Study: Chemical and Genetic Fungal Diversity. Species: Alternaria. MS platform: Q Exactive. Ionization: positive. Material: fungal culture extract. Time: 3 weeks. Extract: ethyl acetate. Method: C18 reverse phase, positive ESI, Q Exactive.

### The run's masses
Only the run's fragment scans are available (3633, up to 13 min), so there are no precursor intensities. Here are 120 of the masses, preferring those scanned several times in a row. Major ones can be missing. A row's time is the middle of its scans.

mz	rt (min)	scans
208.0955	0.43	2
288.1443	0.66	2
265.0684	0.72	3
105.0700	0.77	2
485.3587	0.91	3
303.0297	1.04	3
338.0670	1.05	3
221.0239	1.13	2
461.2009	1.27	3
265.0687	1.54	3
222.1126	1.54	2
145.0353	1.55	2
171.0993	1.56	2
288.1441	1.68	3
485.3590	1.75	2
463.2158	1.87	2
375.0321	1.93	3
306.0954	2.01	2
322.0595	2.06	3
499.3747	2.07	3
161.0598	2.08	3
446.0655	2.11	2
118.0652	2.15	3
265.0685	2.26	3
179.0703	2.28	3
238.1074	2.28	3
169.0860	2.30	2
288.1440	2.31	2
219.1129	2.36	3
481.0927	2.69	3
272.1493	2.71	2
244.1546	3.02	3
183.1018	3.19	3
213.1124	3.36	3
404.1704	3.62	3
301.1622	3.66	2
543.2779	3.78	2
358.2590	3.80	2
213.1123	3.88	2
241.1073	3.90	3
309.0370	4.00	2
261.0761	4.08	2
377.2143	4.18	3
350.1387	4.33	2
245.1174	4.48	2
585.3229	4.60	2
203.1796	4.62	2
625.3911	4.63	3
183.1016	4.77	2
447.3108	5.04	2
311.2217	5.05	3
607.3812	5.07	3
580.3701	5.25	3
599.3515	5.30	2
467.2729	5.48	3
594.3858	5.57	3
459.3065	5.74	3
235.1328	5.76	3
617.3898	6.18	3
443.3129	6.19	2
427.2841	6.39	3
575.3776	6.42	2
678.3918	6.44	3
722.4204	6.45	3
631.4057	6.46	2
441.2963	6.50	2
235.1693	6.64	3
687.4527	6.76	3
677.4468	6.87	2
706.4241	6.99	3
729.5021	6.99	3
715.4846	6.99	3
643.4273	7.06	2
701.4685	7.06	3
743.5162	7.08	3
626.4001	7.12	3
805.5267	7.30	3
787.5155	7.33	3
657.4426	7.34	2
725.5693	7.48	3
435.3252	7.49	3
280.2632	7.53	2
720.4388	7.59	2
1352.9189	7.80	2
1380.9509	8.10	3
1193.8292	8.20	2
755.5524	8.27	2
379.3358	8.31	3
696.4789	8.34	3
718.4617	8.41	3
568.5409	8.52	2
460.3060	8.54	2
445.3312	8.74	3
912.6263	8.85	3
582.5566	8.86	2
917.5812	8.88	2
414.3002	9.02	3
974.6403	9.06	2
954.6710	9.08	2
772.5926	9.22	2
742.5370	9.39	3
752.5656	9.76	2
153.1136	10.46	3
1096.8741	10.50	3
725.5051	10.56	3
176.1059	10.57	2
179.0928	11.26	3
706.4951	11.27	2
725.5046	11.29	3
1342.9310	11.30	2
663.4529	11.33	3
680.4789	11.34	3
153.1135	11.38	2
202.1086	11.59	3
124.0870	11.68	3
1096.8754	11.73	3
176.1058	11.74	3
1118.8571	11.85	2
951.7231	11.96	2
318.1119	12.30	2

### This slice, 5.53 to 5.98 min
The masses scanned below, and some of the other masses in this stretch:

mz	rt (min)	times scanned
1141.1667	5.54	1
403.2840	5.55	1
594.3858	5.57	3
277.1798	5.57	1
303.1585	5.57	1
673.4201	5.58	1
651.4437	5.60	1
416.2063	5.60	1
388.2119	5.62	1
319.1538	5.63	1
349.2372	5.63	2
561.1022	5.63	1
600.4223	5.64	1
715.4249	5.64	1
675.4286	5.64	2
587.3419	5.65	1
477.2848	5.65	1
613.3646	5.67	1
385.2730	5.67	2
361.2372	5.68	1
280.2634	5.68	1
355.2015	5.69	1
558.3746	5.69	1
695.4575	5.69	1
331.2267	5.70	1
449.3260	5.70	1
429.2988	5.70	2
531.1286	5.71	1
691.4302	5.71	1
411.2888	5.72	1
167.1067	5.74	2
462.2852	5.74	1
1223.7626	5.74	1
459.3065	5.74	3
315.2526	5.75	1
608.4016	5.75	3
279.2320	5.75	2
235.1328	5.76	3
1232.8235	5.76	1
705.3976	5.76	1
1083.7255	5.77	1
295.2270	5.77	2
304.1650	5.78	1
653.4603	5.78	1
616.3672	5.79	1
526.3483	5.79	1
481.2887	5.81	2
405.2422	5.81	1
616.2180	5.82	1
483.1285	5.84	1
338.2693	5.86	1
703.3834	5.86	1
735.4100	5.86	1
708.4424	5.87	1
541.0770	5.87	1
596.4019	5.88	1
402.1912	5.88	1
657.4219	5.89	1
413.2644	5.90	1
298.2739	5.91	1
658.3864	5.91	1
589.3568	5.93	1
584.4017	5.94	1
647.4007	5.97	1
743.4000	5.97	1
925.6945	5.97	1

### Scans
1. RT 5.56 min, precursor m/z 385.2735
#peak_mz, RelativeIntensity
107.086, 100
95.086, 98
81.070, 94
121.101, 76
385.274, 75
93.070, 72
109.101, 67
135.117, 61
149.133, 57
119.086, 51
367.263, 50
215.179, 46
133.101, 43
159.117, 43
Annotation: The ion is C25H37O3+. Likely class: Prenol lipids.
Peak formulas, by exact mass:
81.070 C6H9+
93.070 C7H9+
95.086 C7H11+
107.086 C8H11+
109.101 C8H13+
119.086 C9H11+
121.101 C9H13+
133.101 C10H13+
135.117 C10H15+
149.133 C11H17+
159.117 C12H15+
215.179 C16H23+
367.263 C25H35O2+ (H2O lost)
385.274 precursor

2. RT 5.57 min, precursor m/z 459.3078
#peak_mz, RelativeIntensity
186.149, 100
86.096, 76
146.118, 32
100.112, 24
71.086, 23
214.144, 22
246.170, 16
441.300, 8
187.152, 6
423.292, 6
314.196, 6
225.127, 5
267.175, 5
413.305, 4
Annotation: C23H43N2O7+; most likely C23H42N2O7 as [M+H]+. No structure assigned. This scan alone may not settle the call.
Peak formulas, by exact mass:
71.086 C5H11+
86.096 C5H12N+
100.112 C6H14N+
146.118 C7H16NO2+
186.149 C10H20NO2+
214.144 C11H20NO3+
225.127 C16H17O+
246.170 C12H24NO4+
314.196 C16H28NO5+
Possible structures for C23H42N2O7 [M+H]+ (probability):
0.22 Subenniatin B, CCC(C)C(C(=O)OC(C(=O)N(C)C(C(=O)O)C(C)C)C(C)C)N(C)C(=O)C(O)C(C)C
0.78 none of these

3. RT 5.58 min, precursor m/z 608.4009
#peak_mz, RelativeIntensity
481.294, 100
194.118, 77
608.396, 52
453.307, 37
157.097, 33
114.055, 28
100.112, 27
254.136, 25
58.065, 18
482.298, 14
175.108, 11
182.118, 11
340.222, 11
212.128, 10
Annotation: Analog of Destruxin B (CCC(C)C1NC(=O)C2CCCN2C(=O)C(CC(C)C)OC(=O)CCNC(=O)C(C)N(C)C(=O)C(C(C)C)N(C)C1=O); mass difference +14.0157, +CH2. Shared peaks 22, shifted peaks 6. So [M+H]+ of C31H53N5O7. Probably one more CH2 (methylated form or homolog); the site is not known. Treat the relationship as a lead only.
Peak formulas, by exact mass:
58.065 C3H8N+
100.112 C6H14N+
114.055 C5H8NO2+
157.097 C7H13N2O2+
175.108 C7H15N2O3+
182.118 C10H16NO2+
194.118 C11H16NO2+
212.128 C11H18NO3+
340.222 C17H30N3O4+
453.307 C23H41N4O5+
608.396 precursor

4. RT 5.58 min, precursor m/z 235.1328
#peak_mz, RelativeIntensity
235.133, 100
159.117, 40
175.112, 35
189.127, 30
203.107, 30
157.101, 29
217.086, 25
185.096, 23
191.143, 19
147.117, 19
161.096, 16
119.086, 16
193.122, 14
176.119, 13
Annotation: The ion is C14H19O3+. Likely class: Pyrans.
Peak formulas, by exact mass:
119.086 C9H11+
147.117 C11H15+ (C3H4O3 lost)
157.101 C12H13+ (C2H6O3 lost)
159.117 C12H15+ (C2H4O3 lost)
161.096 C11H13O+ (C3H6O2 lost)
175.112 C12H15O+ (C2H4O2 lost)
176.119 C12H16O+•
185.096 C13H13O+
189.127 C13H17O+ (CH2O2 lost)
191.143 C13H19O+ (CO2 lost)
193.122 C12H17O2+ (C2H2O lost)
203.107 C13H15O2+ (CH4O lost)
235.133 precursor

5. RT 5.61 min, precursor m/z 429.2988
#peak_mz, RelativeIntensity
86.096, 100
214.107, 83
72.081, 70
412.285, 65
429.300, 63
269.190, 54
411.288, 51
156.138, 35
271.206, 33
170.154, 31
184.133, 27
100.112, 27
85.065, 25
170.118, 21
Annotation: Losses from the precursor: H2O to 411.288. Small ions: 170.154 C10H20NO+, 170.118 C9H16NO2+, 156.138 C9H18NO+, 100.112 C6H14N+, 86.096 C5H12N+, 85.065 C5H9O+, 72.081 C4H10N+. No confident formula. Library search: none.

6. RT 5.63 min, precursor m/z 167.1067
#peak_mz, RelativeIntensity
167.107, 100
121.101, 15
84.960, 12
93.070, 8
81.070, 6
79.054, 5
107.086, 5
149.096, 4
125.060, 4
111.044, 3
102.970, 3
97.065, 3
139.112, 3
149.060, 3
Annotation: C10H15O2+; most likely C10H14O2 as [M+H]+. No structure assigned.
Peak formulas, by exact mass:
79.054 C6H7+ (C4H8O2 lost)
81.070 C6H9+ (C4H6O2 lost)
93.070 C7H9+ (C3H6O2 lost)
97.065 C6H9O+ (C4H6O lost)
107.086 C8H11+ (C2H4O2 lost)
111.044 C6H7O2+ (C4H8 lost)
121.101 C9H13+ (CH2O2 lost)
125.060 C7H9O2+ (C3H6 lost)
139.112 C9H15O+ (CO lost)
149.096 C10H13O+ (H2O lost)
167.107 precursor
Possible structures for C10H14O2 [M+H]+ (probability):
0.20 Perillic acid, C=C(C)C1CC=C(C(=O)O)CC1
0.06 myrtenic acid, CC1(C)C2CC=C(C(=O)O)C1C2
0.74 none of these

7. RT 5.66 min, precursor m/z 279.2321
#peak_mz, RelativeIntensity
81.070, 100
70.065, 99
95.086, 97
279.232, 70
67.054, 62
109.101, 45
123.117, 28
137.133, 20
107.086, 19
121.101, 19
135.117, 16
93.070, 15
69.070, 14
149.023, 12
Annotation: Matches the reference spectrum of FA 18:3: C18H30O2, ion [M+H]+. Class: fatty acid.
Peak formulas, by exact mass:
67.054 C5H7+
69.070 C5H9+
81.070 C6H9+
93.070 C7H9+
95.086 C7H11+
107.086 C8H11+
109.101 C8H13+
121.101 C9H13+
123.117 C9H15+
135.117 C10H15+
137.133 C10H17+
279.232 precursor

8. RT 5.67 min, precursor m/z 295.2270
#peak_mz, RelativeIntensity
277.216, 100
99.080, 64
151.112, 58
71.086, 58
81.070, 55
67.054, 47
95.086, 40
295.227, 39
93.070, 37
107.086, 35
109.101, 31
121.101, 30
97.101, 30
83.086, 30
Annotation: The ion is C18H31O3+.
Peak formulas, by exact mass:
67.054 C5H7+
71.086 C5H11+
81.070 C6H9+
83.086 C6H11+
93.070 C7H9+
95.086 C7H11+
97.101 C7H13+
99.080 C6H11O+
107.086 C8H11+
109.101 C8H13+
121.101 C9H13+
151.112 C10H15O+
277.216 C18H29O2+ (H2O lost)
295.227 precursor

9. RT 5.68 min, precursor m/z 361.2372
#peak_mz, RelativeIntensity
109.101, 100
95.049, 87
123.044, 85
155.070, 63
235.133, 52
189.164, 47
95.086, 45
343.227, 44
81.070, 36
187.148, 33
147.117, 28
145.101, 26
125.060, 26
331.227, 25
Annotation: The ion is C22H33O4+. Likely class: Prenol lipids.
Peak formulas, by exact mass:
81.070 C6H9+
95.049 C6H7O+
95.086 C7H11+
109.101 C8H13+
123.044 C7H7O2+
125.060 C7H9O2+
145.101 C11H13+
147.117 C11H15+
155.070 C8H11O3+
187.148 C14H19+
189.164 C14H21+
235.133 C14H19O3+
331.227 C21H31O3+ (CH2O lost)
343.227 C22H31O3+ (H2O lost)

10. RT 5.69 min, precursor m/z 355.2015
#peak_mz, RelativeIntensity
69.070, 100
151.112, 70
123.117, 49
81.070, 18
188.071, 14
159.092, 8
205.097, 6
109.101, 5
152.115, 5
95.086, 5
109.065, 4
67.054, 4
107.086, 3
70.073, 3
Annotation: The ion is C21H27N2O3+. Likely class: Carboxylic acids and derivatives.
Peak formulas, by exact mass:
69.070 C5H9+
81.070 C6H9+
95.086 C7H11+
109.101 C8H13+
123.117 C9H15+
151.112 C10H15O+
159.092 C10H11N2+
188.071 C11H10NO2+
205.097 C11H13N2O2+

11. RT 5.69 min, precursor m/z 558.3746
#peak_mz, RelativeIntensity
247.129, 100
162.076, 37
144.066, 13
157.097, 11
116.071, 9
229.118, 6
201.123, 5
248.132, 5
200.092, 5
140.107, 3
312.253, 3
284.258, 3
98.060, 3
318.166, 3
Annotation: C28H52N3O8+; most likely C28H51N3O8 as [M+H]+. No structure assigned. Likely class: Peptidomimetics.
Peak formulas, by exact mass:
116.071 C5H10NO2+
144.066 C6H10NO3+
157.097 C7H13N2O2+
162.076 C6H12NO4+
200.092 C9H14NO4+
201.123 C9H17N2O3+
229.118 C10H17N2O4+
247.129 C10H19N2O5+

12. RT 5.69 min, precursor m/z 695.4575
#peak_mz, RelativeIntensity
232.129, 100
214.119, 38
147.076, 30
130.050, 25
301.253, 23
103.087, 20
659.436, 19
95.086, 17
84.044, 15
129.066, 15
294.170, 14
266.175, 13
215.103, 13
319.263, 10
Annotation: Losses from the precursor: 2 H2O to 659.436. Small ions: 147.076 C5H11N2O3+, 130.050 C5H8NO3+, 129.066 C5H9N2O2+, 103.087 C4H11N2O+, 95.086 C7H11+, 84.044 C4H6NO+. Ranked ion formulas (unconfirmed): C36H63N4O9+ 0.28. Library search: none.

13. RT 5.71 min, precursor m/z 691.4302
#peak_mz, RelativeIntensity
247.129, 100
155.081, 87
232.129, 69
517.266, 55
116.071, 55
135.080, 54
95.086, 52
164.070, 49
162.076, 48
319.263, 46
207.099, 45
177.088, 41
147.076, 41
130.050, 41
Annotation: Small ions: 155.081 C7H11N2O2+, 147.076 C5H11N2O3+, 135.080 C9H11O+, 130.050 C5H8NO3+, 116.071 C5H10NO2+, 95.086 C7H11+. No confident formula. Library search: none.

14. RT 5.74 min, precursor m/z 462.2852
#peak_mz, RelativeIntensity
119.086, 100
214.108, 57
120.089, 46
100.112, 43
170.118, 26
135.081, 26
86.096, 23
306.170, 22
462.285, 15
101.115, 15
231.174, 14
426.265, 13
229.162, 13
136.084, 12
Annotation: The ion is C26H40NO6+.
Peak formulas, by exact mass:
86.096 C5H12N+
100.112 C6H14N+
119.086 C9H11+
135.081 C9H11O+
170.118 C9H16NO2+
214.108 C10H16NO4+
231.174 C16H23O+
306.170 C17H24NO4+
426.265 C26H36NO4+ (2 H2O lost)
462.285 precursor

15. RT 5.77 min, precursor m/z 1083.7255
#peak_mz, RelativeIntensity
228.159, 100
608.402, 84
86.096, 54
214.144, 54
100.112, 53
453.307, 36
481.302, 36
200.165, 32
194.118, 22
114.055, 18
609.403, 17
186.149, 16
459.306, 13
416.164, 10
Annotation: Small ions: 114.055 C5H8NO2+, 100.112 C6H14N+, 86.096 C5H12N+. No confident formula. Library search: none.

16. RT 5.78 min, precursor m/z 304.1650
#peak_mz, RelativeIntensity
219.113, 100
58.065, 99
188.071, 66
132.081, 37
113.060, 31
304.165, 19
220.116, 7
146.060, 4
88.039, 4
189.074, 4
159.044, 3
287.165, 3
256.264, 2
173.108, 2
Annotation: C16H22N3O3+; most likely C16H21N3O3 as [M+H]+. No structure assigned. Likely class: Carboxylic acids and derivatives.
Peak formulas, by exact mass:
58.065 C3H8N+
88.039 C3H6NO2+
113.060 C6H9O2+
132.081 C9H10N+
146.060 C9H8NO+
188.071 C11H10NO2+
219.113 C12H15N2O2+ (C4H7NO lost)
304.165 precursor

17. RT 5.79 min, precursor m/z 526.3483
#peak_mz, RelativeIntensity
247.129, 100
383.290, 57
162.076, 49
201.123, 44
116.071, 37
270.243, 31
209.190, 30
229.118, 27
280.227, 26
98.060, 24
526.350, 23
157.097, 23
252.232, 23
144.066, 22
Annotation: The ion is C27H48N3O7+.
Peak formulas, by exact mass:
98.060 C5H8NO+
116.071 C5H10NO2+
144.066 C6H10NO3+
157.097 C7H13N2O2+
162.076 C6H12NO4+
201.123 C9H17N2O3+
209.190 C14H25O+
229.118 C10H17N2O4+
247.129 C10H19N2O5+
252.232 C16H30NO+
270.243 C16H32NO2+
280.227 C17H30NO2+
383.290 C21H39N2O4+
526.350 precursor

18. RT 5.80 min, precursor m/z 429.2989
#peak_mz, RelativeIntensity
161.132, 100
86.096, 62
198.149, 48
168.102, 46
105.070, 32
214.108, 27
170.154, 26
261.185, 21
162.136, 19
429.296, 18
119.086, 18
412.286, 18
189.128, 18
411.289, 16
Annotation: Losses from the precursor: H2O to 411.289. Small ions: 170.154 C10H20NO+, 161.132 C12H17+, 119.086 C9H11+, 105.070 C8H9+, 86.096 C5H12N+. No confident formula. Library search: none.

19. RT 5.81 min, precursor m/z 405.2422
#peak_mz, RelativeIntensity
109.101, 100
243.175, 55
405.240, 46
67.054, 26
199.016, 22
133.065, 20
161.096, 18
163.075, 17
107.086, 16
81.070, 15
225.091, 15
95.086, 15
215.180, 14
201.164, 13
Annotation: Ion formula probably C27H33O3+.
Peak formulas, by exact mass:
67.054 C5H7+
81.070 C6H9+
95.086 C7H11+
107.086 C8H11+
109.101 C8H13+
133.065 C9H9O+
161.096 C11H13O+
163.075 C10H11O2+
201.164 C15H21+
215.180 C16H23+
225.091 C15H13O2+
243.175 C17H23O+
405.240 precursor

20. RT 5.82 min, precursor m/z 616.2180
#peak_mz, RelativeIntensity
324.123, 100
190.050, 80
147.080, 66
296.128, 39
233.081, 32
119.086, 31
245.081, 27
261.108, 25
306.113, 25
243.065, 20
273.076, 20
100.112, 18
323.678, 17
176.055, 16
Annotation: Small ions: 119.086 C9H11+, 100.112 C6H14N+. No confident formula. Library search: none.

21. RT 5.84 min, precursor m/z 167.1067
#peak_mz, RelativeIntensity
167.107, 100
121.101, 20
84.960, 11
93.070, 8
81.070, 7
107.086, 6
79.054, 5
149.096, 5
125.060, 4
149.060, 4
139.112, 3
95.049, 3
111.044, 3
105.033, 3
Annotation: C10H15O2+; most likely C10H14O2 as [M+H]+. No structure assigned.
Peak formulas, by exact mass:
79.054 C6H7+ (C4H8O2 lost)
81.070 C6H9+ (C4H6O2 lost)
93.070 C7H9+ (C3H6O2 lost)
95.049 C6H7O+ (C4H8O lost)
105.033 C7H5O+
107.086 C8H11+ (C2H4O2 lost)
111.044 C6H7O2+ (C4H8 lost)
121.101 C9H13+ (CH2O2 lost)
125.060 C7H9O2+ (C3H6 lost)
139.112 C9H15O+ (CO lost)
149.096 C10H13O+ (H2O lost)
167.107 precursor
Possible structures for C10H14O2 [M+H]+ (probability):
0.20 Perillic acid, C=C(C)C1CC=C(C(=O)O)CC1
0.06 myrtenic acid, CC1(C)C2CC=C(C(=O)O)C1C2
0.74 none of these

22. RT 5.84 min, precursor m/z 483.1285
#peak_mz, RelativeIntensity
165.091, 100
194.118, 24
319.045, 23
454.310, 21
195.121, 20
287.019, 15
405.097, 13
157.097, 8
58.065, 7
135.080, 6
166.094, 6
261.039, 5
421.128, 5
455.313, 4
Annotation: Small ions: 157.097 C7H13N2O2+, 135.080 C9H11O+, 58.065 C3H8N+. Ranked ion formulas (unconfirmed): C17H27N2O12S+ 0.14. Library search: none.

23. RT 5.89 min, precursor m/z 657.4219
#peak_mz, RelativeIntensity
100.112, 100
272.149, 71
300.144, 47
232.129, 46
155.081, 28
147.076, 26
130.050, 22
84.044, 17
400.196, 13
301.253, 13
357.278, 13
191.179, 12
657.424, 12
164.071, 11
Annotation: Small ions: 155.081 C7H11N2O2+, 147.076 C5H11N2O3+, 130.050 C5H8NO3+, 100.112 C6H14N+, 84.044 C4H6NO+. Ranked ion formulas (unconfirmed): C36H57N4O7+ 0.47. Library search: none.

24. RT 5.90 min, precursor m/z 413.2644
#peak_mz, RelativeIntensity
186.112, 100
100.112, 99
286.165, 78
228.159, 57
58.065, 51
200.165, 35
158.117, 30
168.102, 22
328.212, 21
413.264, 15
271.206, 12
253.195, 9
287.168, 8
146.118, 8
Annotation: Ranked ion formulas (unconfirmed): C21H37N2O6+ 0.59. Top candidate: [M+H]+ of C21H36N2O6. Assuming C21H37N2O6+: assigned ions: 328.212 C17H30NO5+, 286.165 C14H24NO5+, 271.206 C19H27O+, 253.195 C19H25+, 228.159 C12H22NO3+, 200.165 C11H22NO2+, 186.112 C9H16NO3+, 168.102 C9H14NO2+, 158.117 C8H16NO2+, 146.118 C7H16NO2+, 100.112 C6H14N+, 58.065 C3H8N+. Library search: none.

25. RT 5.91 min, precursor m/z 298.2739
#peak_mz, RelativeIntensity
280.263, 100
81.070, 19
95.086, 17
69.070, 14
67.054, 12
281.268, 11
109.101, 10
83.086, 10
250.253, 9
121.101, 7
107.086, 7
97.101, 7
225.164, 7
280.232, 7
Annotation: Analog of SPB 17:1;O2; mass difference +12.0000, +C. (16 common, 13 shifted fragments) Ion C18H36NO2+, neutral C18H35NO2. The scaffold is a hypothesis.
Peak formulas, by exact mass:
67.054 C5H7+
69.070 C5H9+
81.070 C6H9+
83.086 C6H11+
95.086 C7H11+
97.101 C7H13+
107.086 C8H11+
109.101 C8H13+
121.101 C9H13+
250.253 C17H32N+ (CH4O2 lost)
280.263 C18H34NO+ (H2O lost)

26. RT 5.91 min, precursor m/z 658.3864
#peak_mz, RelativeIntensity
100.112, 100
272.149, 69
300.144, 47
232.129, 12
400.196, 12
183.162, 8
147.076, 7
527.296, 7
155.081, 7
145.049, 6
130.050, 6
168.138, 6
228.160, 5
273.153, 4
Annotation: Small ions: 168.138 C10H18NO+, 155.081 C7H11N2O2+, 147.076 C5H11N2O3+, 130.050 C5H8NO3+, 100.112 C6H14N+. Ranked ion formulas (unconfirmed): C34H57N3NaO6S+ 0.10. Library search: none.

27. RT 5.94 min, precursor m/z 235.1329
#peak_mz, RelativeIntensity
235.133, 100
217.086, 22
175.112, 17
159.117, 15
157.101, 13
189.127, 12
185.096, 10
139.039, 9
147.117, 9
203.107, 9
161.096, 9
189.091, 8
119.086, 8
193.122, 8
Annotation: C14H19O3+; most likely C14H18O3 as [M+H]+. No structure assigned. Likely class: Pyrans.
Peak formulas, by exact mass:
119.086 C9H11+
139.039 C7H7O3+ (C7H12 lost)
147.117 C11H15+ (C3H4O3 lost)
157.101 C12H13+ (C2H6O3 lost)
159.117 C12H15+ (C2H4O3 lost)
161.096 C11H13O+ (C3H6O2 lost)
175.112 C12H15O+ (C2H4O2 lost)
185.096 C13H13O+
189.091 C12H13O2+ (C2H6O lost)
189.127 C13H17O+ (CH2O2 lost)
193.122 C12H17O2+ (C2H2O lost)
203.107 C13H15O2+ (CH4O lost)
235.133 precursor
Possible structures for C14H18O3 [M+H]+ (probability):
0.28 Phomenin B, CC=C(C)C=C(C)c1cc(OC)c(C)c(=O)o1
0.14 CC=C(C)C=C(C)c1oc(=O)cc(OC)c1C
0.04 CCC=C(C)C=Cc1cc(OC)c(C)c(=O)o1
0.54 none of these

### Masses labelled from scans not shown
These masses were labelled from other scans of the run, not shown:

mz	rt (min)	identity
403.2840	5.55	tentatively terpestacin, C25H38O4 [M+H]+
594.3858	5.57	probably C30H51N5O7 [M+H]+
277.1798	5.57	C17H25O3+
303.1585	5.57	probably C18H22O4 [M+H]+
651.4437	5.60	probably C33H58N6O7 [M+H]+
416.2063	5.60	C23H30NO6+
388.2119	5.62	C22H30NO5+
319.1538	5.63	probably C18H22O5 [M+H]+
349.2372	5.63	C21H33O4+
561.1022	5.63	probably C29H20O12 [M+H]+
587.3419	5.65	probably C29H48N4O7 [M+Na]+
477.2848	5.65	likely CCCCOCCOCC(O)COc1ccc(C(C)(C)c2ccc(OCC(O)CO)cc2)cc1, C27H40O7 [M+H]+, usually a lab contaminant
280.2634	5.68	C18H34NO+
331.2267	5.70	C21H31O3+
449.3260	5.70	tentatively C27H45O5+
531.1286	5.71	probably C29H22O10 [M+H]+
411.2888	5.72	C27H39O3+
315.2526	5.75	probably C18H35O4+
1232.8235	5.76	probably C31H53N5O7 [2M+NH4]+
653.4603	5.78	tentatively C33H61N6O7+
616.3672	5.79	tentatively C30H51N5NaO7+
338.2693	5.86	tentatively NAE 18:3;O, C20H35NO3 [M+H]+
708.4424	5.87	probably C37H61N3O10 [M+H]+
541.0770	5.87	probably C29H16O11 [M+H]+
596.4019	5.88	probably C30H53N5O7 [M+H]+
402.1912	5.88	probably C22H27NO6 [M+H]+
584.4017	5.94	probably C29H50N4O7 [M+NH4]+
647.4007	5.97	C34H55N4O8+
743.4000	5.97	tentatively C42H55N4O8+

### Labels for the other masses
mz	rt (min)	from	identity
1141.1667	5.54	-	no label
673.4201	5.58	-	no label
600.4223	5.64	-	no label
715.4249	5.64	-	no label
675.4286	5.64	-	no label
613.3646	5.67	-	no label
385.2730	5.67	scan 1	C25H37O3+
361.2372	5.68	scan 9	C22H33O4+
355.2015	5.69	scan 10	C21H27N2O3+
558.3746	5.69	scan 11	probably C28H51N3O8 [M+H]+
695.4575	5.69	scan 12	no label
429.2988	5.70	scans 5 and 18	no label
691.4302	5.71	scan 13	no label
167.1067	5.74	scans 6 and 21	probably C10H14O2 [M+H]+
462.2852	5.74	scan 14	C26H40NO6+
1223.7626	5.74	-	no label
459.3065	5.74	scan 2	probably C23H42N2O7 [M+H]+
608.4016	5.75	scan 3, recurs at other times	probably C31H53N5O7 [M+H]+ (perhaps background, or a peak's tail)
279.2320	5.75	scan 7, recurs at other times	putatively FA 18:3, C18H30O2 [M+H]+ (perhaps background, or a peak's tail)
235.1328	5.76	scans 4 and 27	probably C14H18O3 [M+H]+
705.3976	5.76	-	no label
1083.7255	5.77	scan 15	no label
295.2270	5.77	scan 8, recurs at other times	C18H31O3+ (perhaps background, or a peak's tail)
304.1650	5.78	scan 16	probably C16H21N3O3 [M+H]+
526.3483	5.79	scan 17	C27H48N3O7+
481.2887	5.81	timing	probably [M+Na]+ of the molecule that gives 459.3065 (C23H42N2O7)
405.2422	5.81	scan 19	tentatively C27H33O3+
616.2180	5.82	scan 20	no label
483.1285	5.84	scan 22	no label
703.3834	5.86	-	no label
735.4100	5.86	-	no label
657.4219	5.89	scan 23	no label
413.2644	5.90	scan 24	no label
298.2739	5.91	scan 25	C18H36NO2+
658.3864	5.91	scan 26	no label
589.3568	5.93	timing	probably [M+Na]+ of the molecule that gives 584.4017 (C29H50N4O7)
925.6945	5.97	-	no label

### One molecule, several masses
- At 5.74 min, 2 masses probably come from one molecule, C23H42N2O7: 459.3065 [M+H]+ and 481.2887 [M+Na]+.
- At 5.94 min, 2 masses probably come from one molecule, C29H50N4O7: 584.4017 [M+NH4]+ and 589.3568 [M+Na]+.